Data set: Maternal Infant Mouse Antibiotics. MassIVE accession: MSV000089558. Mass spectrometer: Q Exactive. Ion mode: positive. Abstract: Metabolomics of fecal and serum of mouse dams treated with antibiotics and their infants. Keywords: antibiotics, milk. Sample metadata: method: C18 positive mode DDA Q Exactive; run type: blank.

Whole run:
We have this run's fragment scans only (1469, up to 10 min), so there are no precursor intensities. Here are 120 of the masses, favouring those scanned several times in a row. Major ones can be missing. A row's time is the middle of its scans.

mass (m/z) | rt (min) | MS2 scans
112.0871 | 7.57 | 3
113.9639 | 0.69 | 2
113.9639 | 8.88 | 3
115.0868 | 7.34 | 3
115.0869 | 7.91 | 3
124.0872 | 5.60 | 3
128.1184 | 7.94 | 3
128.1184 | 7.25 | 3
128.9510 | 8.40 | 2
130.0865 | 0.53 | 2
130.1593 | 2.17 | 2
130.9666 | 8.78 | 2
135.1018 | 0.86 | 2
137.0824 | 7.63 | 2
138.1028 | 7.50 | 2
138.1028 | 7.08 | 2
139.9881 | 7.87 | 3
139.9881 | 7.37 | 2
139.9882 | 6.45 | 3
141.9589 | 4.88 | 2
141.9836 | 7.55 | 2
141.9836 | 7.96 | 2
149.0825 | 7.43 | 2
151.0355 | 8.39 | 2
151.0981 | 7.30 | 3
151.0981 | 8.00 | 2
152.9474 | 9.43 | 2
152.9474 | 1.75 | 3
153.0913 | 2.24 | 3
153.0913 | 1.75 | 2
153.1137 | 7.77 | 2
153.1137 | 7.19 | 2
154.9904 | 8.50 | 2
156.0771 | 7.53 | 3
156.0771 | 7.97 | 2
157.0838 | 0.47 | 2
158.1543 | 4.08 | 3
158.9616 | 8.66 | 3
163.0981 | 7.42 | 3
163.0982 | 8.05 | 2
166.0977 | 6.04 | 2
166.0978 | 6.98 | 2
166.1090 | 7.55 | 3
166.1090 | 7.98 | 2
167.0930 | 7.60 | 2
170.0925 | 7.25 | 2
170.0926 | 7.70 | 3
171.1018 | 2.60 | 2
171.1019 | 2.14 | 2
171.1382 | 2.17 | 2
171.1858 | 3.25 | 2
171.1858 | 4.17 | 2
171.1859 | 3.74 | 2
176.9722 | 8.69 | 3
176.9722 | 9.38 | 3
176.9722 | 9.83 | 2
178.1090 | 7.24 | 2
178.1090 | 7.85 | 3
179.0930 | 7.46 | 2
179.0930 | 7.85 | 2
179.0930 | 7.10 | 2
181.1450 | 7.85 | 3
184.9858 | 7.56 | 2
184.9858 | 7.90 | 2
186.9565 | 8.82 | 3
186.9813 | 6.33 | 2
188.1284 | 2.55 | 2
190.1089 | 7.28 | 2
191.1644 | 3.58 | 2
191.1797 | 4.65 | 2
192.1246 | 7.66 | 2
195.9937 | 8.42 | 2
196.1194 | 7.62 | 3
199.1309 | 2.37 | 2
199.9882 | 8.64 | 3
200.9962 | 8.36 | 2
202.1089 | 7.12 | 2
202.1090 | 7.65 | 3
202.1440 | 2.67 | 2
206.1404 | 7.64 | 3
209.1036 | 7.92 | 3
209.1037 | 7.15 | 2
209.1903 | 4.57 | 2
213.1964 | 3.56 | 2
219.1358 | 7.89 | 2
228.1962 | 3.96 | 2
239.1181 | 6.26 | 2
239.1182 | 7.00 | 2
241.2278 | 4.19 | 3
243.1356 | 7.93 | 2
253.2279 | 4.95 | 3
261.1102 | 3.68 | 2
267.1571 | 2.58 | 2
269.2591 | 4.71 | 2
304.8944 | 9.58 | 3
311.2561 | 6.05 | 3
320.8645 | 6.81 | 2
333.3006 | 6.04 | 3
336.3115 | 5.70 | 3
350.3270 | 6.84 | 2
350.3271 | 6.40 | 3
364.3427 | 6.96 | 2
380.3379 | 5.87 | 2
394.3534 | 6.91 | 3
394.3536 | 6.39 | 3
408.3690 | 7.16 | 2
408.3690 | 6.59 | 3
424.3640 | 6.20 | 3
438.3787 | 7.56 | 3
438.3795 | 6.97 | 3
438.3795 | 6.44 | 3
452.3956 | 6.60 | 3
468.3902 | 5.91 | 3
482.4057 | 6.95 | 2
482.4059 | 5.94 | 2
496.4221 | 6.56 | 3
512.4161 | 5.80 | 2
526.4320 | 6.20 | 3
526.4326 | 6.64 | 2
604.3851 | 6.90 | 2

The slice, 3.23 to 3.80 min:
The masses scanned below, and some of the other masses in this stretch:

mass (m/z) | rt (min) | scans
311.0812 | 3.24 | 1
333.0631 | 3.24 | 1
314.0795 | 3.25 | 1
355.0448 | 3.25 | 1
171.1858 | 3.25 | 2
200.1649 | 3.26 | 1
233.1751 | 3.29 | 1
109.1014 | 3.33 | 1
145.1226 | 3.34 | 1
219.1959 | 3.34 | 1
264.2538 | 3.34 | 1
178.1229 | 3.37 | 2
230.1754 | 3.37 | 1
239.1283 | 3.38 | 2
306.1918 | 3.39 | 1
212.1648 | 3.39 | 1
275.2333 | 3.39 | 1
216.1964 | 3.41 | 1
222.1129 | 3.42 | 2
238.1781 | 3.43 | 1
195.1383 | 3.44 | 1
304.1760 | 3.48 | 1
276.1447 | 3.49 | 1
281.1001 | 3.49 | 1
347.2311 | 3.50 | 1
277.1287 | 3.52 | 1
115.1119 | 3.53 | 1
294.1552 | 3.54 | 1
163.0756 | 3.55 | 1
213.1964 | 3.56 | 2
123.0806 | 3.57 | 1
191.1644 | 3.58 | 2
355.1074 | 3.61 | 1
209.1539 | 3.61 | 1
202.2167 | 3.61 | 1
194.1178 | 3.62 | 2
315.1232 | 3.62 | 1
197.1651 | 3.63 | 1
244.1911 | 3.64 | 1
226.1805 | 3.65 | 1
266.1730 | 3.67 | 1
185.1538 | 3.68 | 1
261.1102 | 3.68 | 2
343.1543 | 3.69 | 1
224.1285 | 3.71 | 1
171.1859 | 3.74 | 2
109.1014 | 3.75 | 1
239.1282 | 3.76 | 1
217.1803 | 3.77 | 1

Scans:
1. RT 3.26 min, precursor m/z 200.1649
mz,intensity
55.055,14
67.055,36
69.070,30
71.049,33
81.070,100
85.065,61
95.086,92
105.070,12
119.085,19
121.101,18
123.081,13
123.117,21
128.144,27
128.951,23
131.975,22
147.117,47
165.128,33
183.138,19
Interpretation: Composition C11H22NO2+; not identified further.
Fragment ions: 55.055 C4H7+; 67.055 C5H7+; 69.070 C5H9+; 71.049 C4H7O+; 81.070 C6H9+; 85.065 C5H9O+; 95.086 C7H11+; 105.070 C8H9+; 119.085 C9H11+; 121.101 C9H13+; 123.081 C8H11O+; 123.117 C9H15+; 147.117 C11H15+; 165.128 C11H17O+; 183.138 C11H19O2+

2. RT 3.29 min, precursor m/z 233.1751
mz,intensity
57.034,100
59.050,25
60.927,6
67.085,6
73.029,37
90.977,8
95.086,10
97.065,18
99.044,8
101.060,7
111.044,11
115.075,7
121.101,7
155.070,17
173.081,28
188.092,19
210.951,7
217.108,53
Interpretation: Composition C12H25O4+; not identified further.
Fragment ions: 57.034 C3H5O+; 59.050 C3H7O+; 73.029 C3H5O2+; 95.086 C7H11+; 97.065 C6H9O+; 99.044 C5H7O2+; 101.060 C5H9O2+; 111.044 C6H7O2+; 115.075 C6H11O2+; 121.101 C9H13+

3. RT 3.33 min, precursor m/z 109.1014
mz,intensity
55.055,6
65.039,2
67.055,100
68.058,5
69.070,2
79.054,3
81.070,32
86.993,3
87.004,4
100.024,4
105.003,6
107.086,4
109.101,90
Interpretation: Composition C8H13+; not identified further.
Fragment ions: 55.055 C4H7+; 67.055 C5H7+; 81.070 C6H9+; 109.101 C8H13+ precursor

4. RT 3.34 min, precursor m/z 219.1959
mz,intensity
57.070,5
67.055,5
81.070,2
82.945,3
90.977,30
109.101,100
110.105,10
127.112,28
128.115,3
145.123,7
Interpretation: C12H27O3+; most likely C12H26O3 as [M+H]+. No structure assigned.
Fragment ions: 57.070 C4H9+; 67.055 C5H7+; 109.101 C8H13+; 145.123 C8H17O2+

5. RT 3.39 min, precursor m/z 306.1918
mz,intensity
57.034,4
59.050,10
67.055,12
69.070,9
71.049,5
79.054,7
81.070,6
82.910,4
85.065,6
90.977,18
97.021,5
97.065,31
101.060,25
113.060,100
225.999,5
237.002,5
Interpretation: C14H28NO6+; most likely C14H24O6 as [M+NH4]+. No structure assigned.
Fragment ions: 57.034 C3H5O+; 59.050 C3H7O+; 67.055 C5H7+; 69.070 C5H9+; 71.049 C4H7O+; 79.054 C6H7+; 81.070 C6H9+; 85.065 C5H9O+; 97.065 C6H9O+; 101.060 C5H9O2+; 113.060 C6H9O2+

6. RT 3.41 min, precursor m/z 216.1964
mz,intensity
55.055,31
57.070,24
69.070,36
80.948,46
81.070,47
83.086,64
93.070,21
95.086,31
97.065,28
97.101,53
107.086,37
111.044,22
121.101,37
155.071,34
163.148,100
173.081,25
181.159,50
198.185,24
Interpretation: Composition C12H26NO2+; not identified further.
Fragment ions: 55.055 C4H7+; 57.070 C4H9+; 69.070 C5H9+; 81.070 C6H9+; 83.086 C6H11+; 93.070 C7H9+; 95.086 C7H11+; 97.065 C6H9O+; 97.101 C7H13+; 107.086 C8H11+; 121.101 C9H13+; 163.148 C12H19+; 181.159 C12H21O+; 198.185 C12H24NO+

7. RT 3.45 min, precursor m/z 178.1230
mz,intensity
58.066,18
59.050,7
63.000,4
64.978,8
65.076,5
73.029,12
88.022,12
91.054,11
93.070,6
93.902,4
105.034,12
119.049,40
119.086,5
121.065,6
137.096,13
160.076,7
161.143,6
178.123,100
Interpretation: Composition C11H16NO+; not identified further.
Fragment ions: 58.066 C3H8N+; 59.050 C3H7O+; 91.054 C7H7+; 93.070 C7H9+; 105.034 C7H5O+; 119.049 C8H7O+; 119.086 C9H11+; 121.065 C8H9O+; 137.096 C9H13O+; 178.123 C11H16NO+ precursor

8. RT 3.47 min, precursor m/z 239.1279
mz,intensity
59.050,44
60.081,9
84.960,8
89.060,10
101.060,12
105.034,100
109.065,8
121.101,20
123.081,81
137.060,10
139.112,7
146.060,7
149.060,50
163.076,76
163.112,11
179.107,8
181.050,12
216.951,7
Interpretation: C13H19O4+; most likely C13H18O4 as [M+H]+. No structure assigned. Class: Benzene and substituted derivatives.
Fragment ions: 59.050 C3H7O+; 89.060 C4H9O2+; 101.060 C5H9O2+; 105.034 C7H5O+; 109.065 C7H9O+; 121.101 C9H13+; 123.081 C8H11O+; 137.060 C8H9O2+; 139.112 C9H15O+; 149.060 C9H9O2+; 163.076 C10H11O2+; 163.112 C11H15O+; 179.107 C11H15O2+; 181.050 C9H9O4+
Chance of each structure for C13H18O4 [M+H]+: 1-(2-hydroxypropoxy)propan-2-yl benzoate, CC(O)COCC(C)OC(=O)c1ccccc1, p=0.13; 2-(2-hydroxypropoxy)propyl benzoate, CC(O)COC(C)COC(=O)c1ccccc1, p=0.04; 1-(1-hydroxypropan-2-yloxy)propan-2-yl benzoate, CC(CO)OCC(C)OC(=O)c1ccccc1, p=0.03; something else, p=0.80

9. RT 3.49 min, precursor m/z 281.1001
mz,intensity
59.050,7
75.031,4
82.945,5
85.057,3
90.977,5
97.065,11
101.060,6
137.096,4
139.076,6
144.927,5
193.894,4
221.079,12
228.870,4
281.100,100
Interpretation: Tentative composition C12H18NaO6+.
Fragment ions: 59.050 C3H7O+; 97.065 C6H9O+; 101.060 C5H9O2+; 137.096 C9H13O+; 139.076 C8H11O2+; 221.079 C10H14NaO4+; 281.100 C12H18NaO6+ precursor

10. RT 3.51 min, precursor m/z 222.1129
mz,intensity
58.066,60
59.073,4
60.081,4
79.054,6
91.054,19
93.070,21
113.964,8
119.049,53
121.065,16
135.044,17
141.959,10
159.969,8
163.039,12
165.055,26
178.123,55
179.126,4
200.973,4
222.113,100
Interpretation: Composition C12H16NO3+; not identified further.
Fragment ions: 58.066 C3H8N+; 60.081 C3H10N+; 79.054 C6H7+; 91.054 C7H7+; 93.070 C7H9+; 119.049 C8H7O+; 121.065 C8H9O+; 135.044 C8H7O2+; 163.039 C9H7O3+; 165.055 C9H9O3+; 178.123 C11H16NO+; 222.113 C12H16NO3+ precursor

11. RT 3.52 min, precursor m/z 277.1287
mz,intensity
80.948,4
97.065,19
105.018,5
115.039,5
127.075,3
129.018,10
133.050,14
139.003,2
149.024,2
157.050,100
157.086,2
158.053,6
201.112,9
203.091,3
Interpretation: Best structure, with high confidence: Triethyl citrate, CCOC(=O)CC(O)(CC(=O)OCC)C(=O)OCC (C12H20O7, [M+H]+). Class: Carboxylic acids and derivatives.
Fragment ions: 97.065 C6H9O+; 105.018 C3H5O4+; 115.039 C5H7O3+; 129.018 C5H5O4+; 133.050 C5H9O4+; 157.050 C7H9O4+; 201.112 C10H17O4+
Chance of each structure for C12H20O7 [M+H]+: Triethyl citrate, CCOC(=O)CC(O)(CC(=O)OCC)C(=O)OCC, p=0.91; something else, p=0.09

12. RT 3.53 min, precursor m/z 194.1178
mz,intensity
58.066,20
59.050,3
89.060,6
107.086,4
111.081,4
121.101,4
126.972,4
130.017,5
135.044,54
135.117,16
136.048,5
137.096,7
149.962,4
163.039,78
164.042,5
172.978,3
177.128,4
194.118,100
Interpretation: C11H16NO2+; most likely C11H15NO2 as [M+H]+. No structure assigned.
Fragment ions: 58.066 C3H8N+; 59.050 C3H7O+; 107.086 C8H11+; 111.081 C7H11O+; 121.101 C9H13+; 135.044 C8H7O2+; 135.117 C10H15+; 137.096 C9H13O+; 194.118 C11H16NO2+ precursor

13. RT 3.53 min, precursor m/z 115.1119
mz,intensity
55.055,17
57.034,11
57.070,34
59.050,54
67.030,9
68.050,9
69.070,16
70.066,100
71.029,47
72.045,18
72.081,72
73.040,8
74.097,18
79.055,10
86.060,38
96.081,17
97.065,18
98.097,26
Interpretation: Losses from the precursor: C2H6O to 69.070, C4H8 to 59.050. By mass alone: 74.097 C4H12N+, 72.081 C4H10N+, 70.066 C4H8N+, 69.070 C5H9+, 59.050 C3H7O+, 57.070 C4H9+, 57.034 C3H5O+, 55.055 C4H7+. Often a marker: 70.066 (proline immonium); isomers are possible. No confident formula. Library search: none.

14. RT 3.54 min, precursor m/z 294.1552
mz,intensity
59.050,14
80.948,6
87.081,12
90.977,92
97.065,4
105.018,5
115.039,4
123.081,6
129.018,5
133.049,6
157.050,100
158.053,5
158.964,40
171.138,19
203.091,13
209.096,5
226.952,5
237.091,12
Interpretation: Elutes with scan 11, and together they fit one molecule, C12H20O7, as [M+H]+ there and [M+NH4]+ here. Likely Triethyl citrate, CCOC(=O)CC(O)(CC(=O)OCC)C(=O)OCC (C12H20O7, [M+NH4]+). Class: Carboxylic acids and derivatives.
Fragment ions: 59.050 C3H7O+; 87.081 C5H11O+; 105.018 C3H5O4+; 123.081 C8H11O+; 129.018 C5H5O4+; 133.049 C5H9O4+; 157.050 C7H9O4+; 171.138 C10H19O2+; 203.091 C9H15O5+
Chance of each structure for C12H20O7 [M+NH4]+: Triethyl citrate, CCOC(=O)CC(O)(CC(=O)OCC)C(=O)OCC, p=0.87; something else, p=0.13

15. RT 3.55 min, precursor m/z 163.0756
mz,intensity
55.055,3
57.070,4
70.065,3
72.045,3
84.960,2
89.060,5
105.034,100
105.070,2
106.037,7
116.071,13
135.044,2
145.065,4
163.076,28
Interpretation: Composition C10H11O2+; not identified further. Possibly formed in the source.
Fragment ions: 105.034 C7H5O+; 163.076 C10H11O2+ precursor

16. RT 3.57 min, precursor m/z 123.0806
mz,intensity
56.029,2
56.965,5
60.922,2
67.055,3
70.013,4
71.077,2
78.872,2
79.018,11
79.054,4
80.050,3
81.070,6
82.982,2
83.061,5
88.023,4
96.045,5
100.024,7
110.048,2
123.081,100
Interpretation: C8H11O+; most likely C8H10O as [M+H]+. No structure assigned.

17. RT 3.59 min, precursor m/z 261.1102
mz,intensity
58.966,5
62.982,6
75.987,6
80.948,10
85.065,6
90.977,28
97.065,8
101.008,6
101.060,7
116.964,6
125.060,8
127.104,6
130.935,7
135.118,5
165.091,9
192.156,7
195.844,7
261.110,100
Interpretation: Composition C13H18NaO4+; not identified further. This ion alone may not settle the call.

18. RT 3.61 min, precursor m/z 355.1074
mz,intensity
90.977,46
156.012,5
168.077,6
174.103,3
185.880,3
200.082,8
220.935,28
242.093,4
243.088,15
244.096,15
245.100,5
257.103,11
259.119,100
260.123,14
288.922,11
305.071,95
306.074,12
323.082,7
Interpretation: C14H19N4O5S+; most likely C14H18N4O5S as [M+H]+. No structure assigned. This scan alone may not settle the call.
Fragment ions: 156.012 C6H6NO2S+; 168.077 C7H10N3O2+; 200.082 C11H10N3O+; 243.088 C12H11N4O2+; 244.096 C12H12N4O2+•; 257.103 C13H13N4O2+; 259.119 C13H15N4O2+; 305.071 C13H13N4O3S+; 323.082 C13H15N4O4S+

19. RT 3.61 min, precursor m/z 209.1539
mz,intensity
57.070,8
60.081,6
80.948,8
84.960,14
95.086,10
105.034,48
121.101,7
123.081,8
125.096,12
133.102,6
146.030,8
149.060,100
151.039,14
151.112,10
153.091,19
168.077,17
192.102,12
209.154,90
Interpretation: Composition C13H21O2+; not identified further. This scan alone may not settle the call.

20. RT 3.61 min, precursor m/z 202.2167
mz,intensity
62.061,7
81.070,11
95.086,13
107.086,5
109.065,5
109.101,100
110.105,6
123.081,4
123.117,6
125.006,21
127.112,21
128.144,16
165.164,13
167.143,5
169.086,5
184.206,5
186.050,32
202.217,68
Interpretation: Tentative composition C12H28NO+.
Fragment ions: 81.070 C6H9+; 95.086 C7H11+; 109.101 C8H13+; 184.206 C12H26N+; 202.217 C12H28NO+ precursor

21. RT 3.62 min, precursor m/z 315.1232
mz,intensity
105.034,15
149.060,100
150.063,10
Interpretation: Likely Diethylene glycol dibenzoate, O=C(OCCOCCOC(=O)c1ccccc1)c1ccccc1 (C18H18O5, [M+H]+).
Fragment ions: 105.034 C7H5O+ benzoyl; 149.060 C9H9O2+ (piece *CCOC(=O)c1ccccc1)
Chance of each structure for C18H18O5 [M+H]+: Diethylene glycol dibenzoate, O=C(OCCOCCOC(=O)c1ccccc1)c1ccccc1, p=0.84; something else, p=0.16

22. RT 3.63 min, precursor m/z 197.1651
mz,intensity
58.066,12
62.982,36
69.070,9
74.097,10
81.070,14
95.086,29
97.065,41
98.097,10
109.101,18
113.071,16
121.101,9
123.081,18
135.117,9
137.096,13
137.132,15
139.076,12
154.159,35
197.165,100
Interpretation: C11H21N2O+; most likely C11H20N2O as [M+H]+. No structure assigned.
Fragment ions: 58.066 C3H8N+; 69.070 C5H9+; 74.097 C4H12N+; 81.070 C6H9+; 95.086 C7H11+; 97.065 C6H9O+; 98.097 C6H12N+; 109.101 C8H13+; 113.071 C5H9N2O+; 121.101 C9H13+; 123.081 C8H11O+; 135.117 C10H15+; 137.096 C9H13O+; 137.132 C10H17+; 154.159 C10H20N+; 197.165 C11H21N2O+ precursor

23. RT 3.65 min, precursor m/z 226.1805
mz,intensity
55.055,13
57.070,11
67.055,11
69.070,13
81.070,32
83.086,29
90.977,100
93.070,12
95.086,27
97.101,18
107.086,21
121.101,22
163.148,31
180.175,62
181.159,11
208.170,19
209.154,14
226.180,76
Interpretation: Tentative composition C13H24NO2+.
Fragment ions: 55.055 C4H7+; 57.070 C4H9+; 67.055 C5H7+; 69.070 C5H9+; 81.070 C6H9+; 83.086 C6H11+; 93.070 C7H9+; 95.086 C7H11+; 97.101 C7H13+; 107.086 C8H11+; 121.101 C9H13+; 163.148 C12H19+; 180.175 C12H22N+; 181.159 C12H21O+; 208.170 C13H22NO+; 209.154 C13H21O2+; 226.180 C13H24NO2+ precursor

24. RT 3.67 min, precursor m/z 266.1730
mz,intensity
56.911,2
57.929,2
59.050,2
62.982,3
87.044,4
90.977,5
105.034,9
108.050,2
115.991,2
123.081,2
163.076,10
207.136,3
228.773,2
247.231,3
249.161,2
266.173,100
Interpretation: By mass alone: 87.044 C4H7O2+, 59.050 C3H7O+. No confident formula. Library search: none.

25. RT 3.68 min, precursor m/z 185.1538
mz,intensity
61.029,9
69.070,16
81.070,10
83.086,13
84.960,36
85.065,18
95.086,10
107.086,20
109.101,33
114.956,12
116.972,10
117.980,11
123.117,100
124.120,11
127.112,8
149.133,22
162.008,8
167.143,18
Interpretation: C11H21O2+; most likely C11H20O2 as [M+H]+. No structure assigned.
Fragment ions: 61.029 C2H5O2+; 69.070 C5H9+; 81.070 C6H9+; 83.086 C6H11+; 85.065 C5H9O+; 95.086 C7H11+; 107.086 C8H11+; 109.101 C8H13+; 123.117 C9H15+; 127.112 C8H15O+; 149.133 C11H17+; 167.143 C11H19O+
Chance of each structure for C11H20O2 [M+H]+: undecane-2,9-dione, CCC(=O)CCCCCCC(C)=O, p=0.10; CCC(=O)C1(C)CC(O)CC1(C)C, p=0.04; something else, p=0.86

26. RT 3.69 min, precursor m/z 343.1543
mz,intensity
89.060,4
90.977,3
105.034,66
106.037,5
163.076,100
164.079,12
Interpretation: Tentatively Di(propylene glycol) dibenzoate, CC(COCC(C)OC(=O)c1ccccc1)OC(=O)c1ccccc1 (C20H22O5, [M+H]+). Class: Benzene and substituted derivatives.
Fragment ions: 105.034 C7H5O+; 163.076 C10H11O2+
Chance of each structure for C20H22O5 [M+H]+: Di(propylene glycol) dibenzoate, CC(COCC(C)OC(=O)c1ccccc1)OC(=O)c1ccccc1, p=0.61; 2-(2-benzoyloxypropoxy)propyl benzoate, CC(COC(=O)c1ccccc1)OCC(C)OC(=O)c1ccccc1, p=0.11; 3-(3-benzoyloxypropoxy)propyl benzoate, O=C(OCCCOCCCOC(=O)c1ccccc1)c1ccccc1, p=0.10; 2-(1-benzoyloxypropan-2-yloxy)propyl benzoate, CC(COC(=O)c1ccccc1)OC(C)COC(=O)c1ccccc1, p=0.09; something else, p=0.09

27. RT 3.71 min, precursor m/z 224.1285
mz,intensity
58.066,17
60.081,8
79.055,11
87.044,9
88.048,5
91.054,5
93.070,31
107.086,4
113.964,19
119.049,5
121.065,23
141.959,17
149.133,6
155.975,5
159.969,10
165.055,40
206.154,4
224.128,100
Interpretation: Composition C12H18NO3+; not identified further.
Fragment ions: 58.066 C3H8N+; 60.081 C3H10N+; 79.055 C6H7+; 87.044 C4H7O2+; 91.054 C7H7+; 93.070 C7H9+; 107.086 C8H11+; 119.049 C8H7O+; 121.065 C8H9O+; 149.133 C11H17+; 165.055 C9H9O3+; 224.128 C12H18NO3+ precursor

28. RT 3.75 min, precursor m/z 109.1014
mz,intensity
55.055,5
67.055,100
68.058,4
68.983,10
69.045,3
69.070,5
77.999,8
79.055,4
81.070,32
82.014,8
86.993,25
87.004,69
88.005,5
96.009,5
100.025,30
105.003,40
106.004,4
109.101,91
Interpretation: Composition C8H13+; not identified further. Possibly formed in the source.

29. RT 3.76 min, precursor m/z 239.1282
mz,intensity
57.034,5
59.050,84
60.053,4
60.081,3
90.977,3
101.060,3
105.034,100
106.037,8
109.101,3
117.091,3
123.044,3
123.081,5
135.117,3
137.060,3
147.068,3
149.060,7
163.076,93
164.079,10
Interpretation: Tentative composition C13H19O4+.
Fragment ions: 57.034 C3H5O+; 59.050 C3H7O+; 105.034 C7H5O+; 123.081 C8H11O+; 149.060 C9H9O2+; 163.076 C10H11O2+

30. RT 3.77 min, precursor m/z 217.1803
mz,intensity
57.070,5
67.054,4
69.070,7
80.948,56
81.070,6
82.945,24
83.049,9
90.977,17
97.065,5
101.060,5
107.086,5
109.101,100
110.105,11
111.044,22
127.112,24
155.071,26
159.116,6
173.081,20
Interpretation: C12H25O3+; most likely C12H24O3 as [M+H]+. No structure assigned.

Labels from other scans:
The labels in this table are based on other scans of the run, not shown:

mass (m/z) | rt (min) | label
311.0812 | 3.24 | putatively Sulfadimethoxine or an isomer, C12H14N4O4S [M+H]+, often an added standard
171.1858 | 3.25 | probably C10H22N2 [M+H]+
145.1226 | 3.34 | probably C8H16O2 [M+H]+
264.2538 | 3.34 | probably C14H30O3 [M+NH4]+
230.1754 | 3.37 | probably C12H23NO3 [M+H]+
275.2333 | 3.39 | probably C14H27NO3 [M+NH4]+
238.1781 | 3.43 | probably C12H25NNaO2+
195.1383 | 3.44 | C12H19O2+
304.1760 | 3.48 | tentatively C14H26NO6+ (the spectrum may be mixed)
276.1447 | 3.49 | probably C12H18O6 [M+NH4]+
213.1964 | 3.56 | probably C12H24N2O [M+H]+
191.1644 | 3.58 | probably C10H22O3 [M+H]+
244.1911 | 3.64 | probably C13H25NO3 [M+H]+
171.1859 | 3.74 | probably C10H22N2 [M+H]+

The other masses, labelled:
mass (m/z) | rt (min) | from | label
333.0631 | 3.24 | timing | probably [M+Na]+ of the molecule that gives 311.0812 (putatively Sulfadimethoxine or an isomer), often an added standard
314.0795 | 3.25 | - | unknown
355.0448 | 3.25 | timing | probably [M+2Na-H]+ of the molecule that gives 311.0812 (putatively Sulfadimethoxine or an isomer), often an added standard
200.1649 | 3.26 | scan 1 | C11H22NO2+
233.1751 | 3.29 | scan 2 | C12H25O4+
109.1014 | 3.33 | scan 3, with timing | probably [M+H-2H2O]+ of the molecule that gives 145.1226 (C8H16O2)
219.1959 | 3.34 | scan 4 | probably C12H26O3 [M+H]+
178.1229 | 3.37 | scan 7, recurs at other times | C11H16NO+ (perhaps background, or a peak's tail)
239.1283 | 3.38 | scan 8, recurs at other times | probably C13H18O4 [M+H]+ (perhaps background, or a peak's tail)
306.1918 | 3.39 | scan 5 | probably C14H24O6 [M+NH4]+
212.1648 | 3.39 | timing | probably [M+H-H2O]+ of the molecule that gives 230.1754 (C12H23NO3)
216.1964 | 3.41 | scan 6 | C12H26NO2+
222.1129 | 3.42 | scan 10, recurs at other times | C12H16NO3+ (perhaps background, or a peak's tail)
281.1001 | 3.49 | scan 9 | tentatively C12H18NaO6+
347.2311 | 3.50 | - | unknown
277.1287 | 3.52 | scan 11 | Triethyl citrate, C12H20O7 [M+H]+, usually a lab contaminant
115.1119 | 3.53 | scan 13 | unknown
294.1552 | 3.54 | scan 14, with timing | probably [M+NH4]+ of the molecule that gives 277.1287 (Triethyl citrate), usually a lab contaminant
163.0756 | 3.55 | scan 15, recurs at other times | C10H11O2+ (perhaps background, or a peak's tail)
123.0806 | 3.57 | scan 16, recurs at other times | probably C8H10O [M+H]+ (perhaps background, or a peak's tail)
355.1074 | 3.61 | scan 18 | probably C14H18N4O5S [M+H]+
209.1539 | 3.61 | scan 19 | probably C13H21O2+
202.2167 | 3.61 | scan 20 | tentatively C12H28NO+
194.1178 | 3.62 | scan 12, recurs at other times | probably C11H15NO2 [M+H]+ (perhaps background, or a peak's tail)
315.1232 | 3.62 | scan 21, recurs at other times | likely Diethylene glycol dibenzoate, C18H18O5 [M+H]+, usually a lab contaminant (perhaps background, or a peak's tail)
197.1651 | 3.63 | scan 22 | probably C11H20N2O [M+H]+
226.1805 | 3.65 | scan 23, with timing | probably [M+H-H2O]+ of the molecule that gives 244.1911 (C13H25NO3)
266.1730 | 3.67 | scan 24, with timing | probably [M+Na]+ of the molecule that gives 244.1911 (C13H25NO3)
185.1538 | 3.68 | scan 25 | probably C11H20O2 [M+H]+
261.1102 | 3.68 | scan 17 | probably C13H18NaO4+
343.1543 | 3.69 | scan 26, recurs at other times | tentatively Di(propylene glycol) dibenzoate, C20H22O5 [M+H]+, usually a lab contaminant (perhaps background, or a peak's tail)
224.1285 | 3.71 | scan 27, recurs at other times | C12H18NO3+ (perhaps background, or a peak's tail)
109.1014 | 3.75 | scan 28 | probably C8H13+
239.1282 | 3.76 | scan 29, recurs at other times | tentatively C13H19O4+ (perhaps background, or a peak's tail)
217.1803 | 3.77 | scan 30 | probably C12H24O3 [M+H]+

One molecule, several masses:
- At 3.24 min, 3 masses probably come from one molecule, putatively Sulfadimethoxine or an isomer (C12H14N4O4S), often an added standard: 311.0812 [M+H]+, 333.0631 [M+Na]+ and 355.0448 [M+2Na-H]+.
- At 3.34 min, 2 masses probably come from one molecule, C8H16O2: 145.1226 [M+H]+ and 109.1014 [M+H-2H2O]+.
- At 3.37 min, 2 masses probably come from one molecule, C12H23NO3: 230.1754 [M+H]+ and 212.1648 [M+H-H2O]+.
- At 3.52 min, 2 masses probably come from one molecule, Triethyl citrate (C12H20O7), usually a lab contaminant: 277.1287 [M+H]+ and 294.1552 [M+NH4]+.
- At 3.64 min, 3 masses probably come from one molecule, C13H25NO3: 244.1911 [M+H]+, 266.1730 [M+Na]+ and 226.1805 [M+H-H2O]+.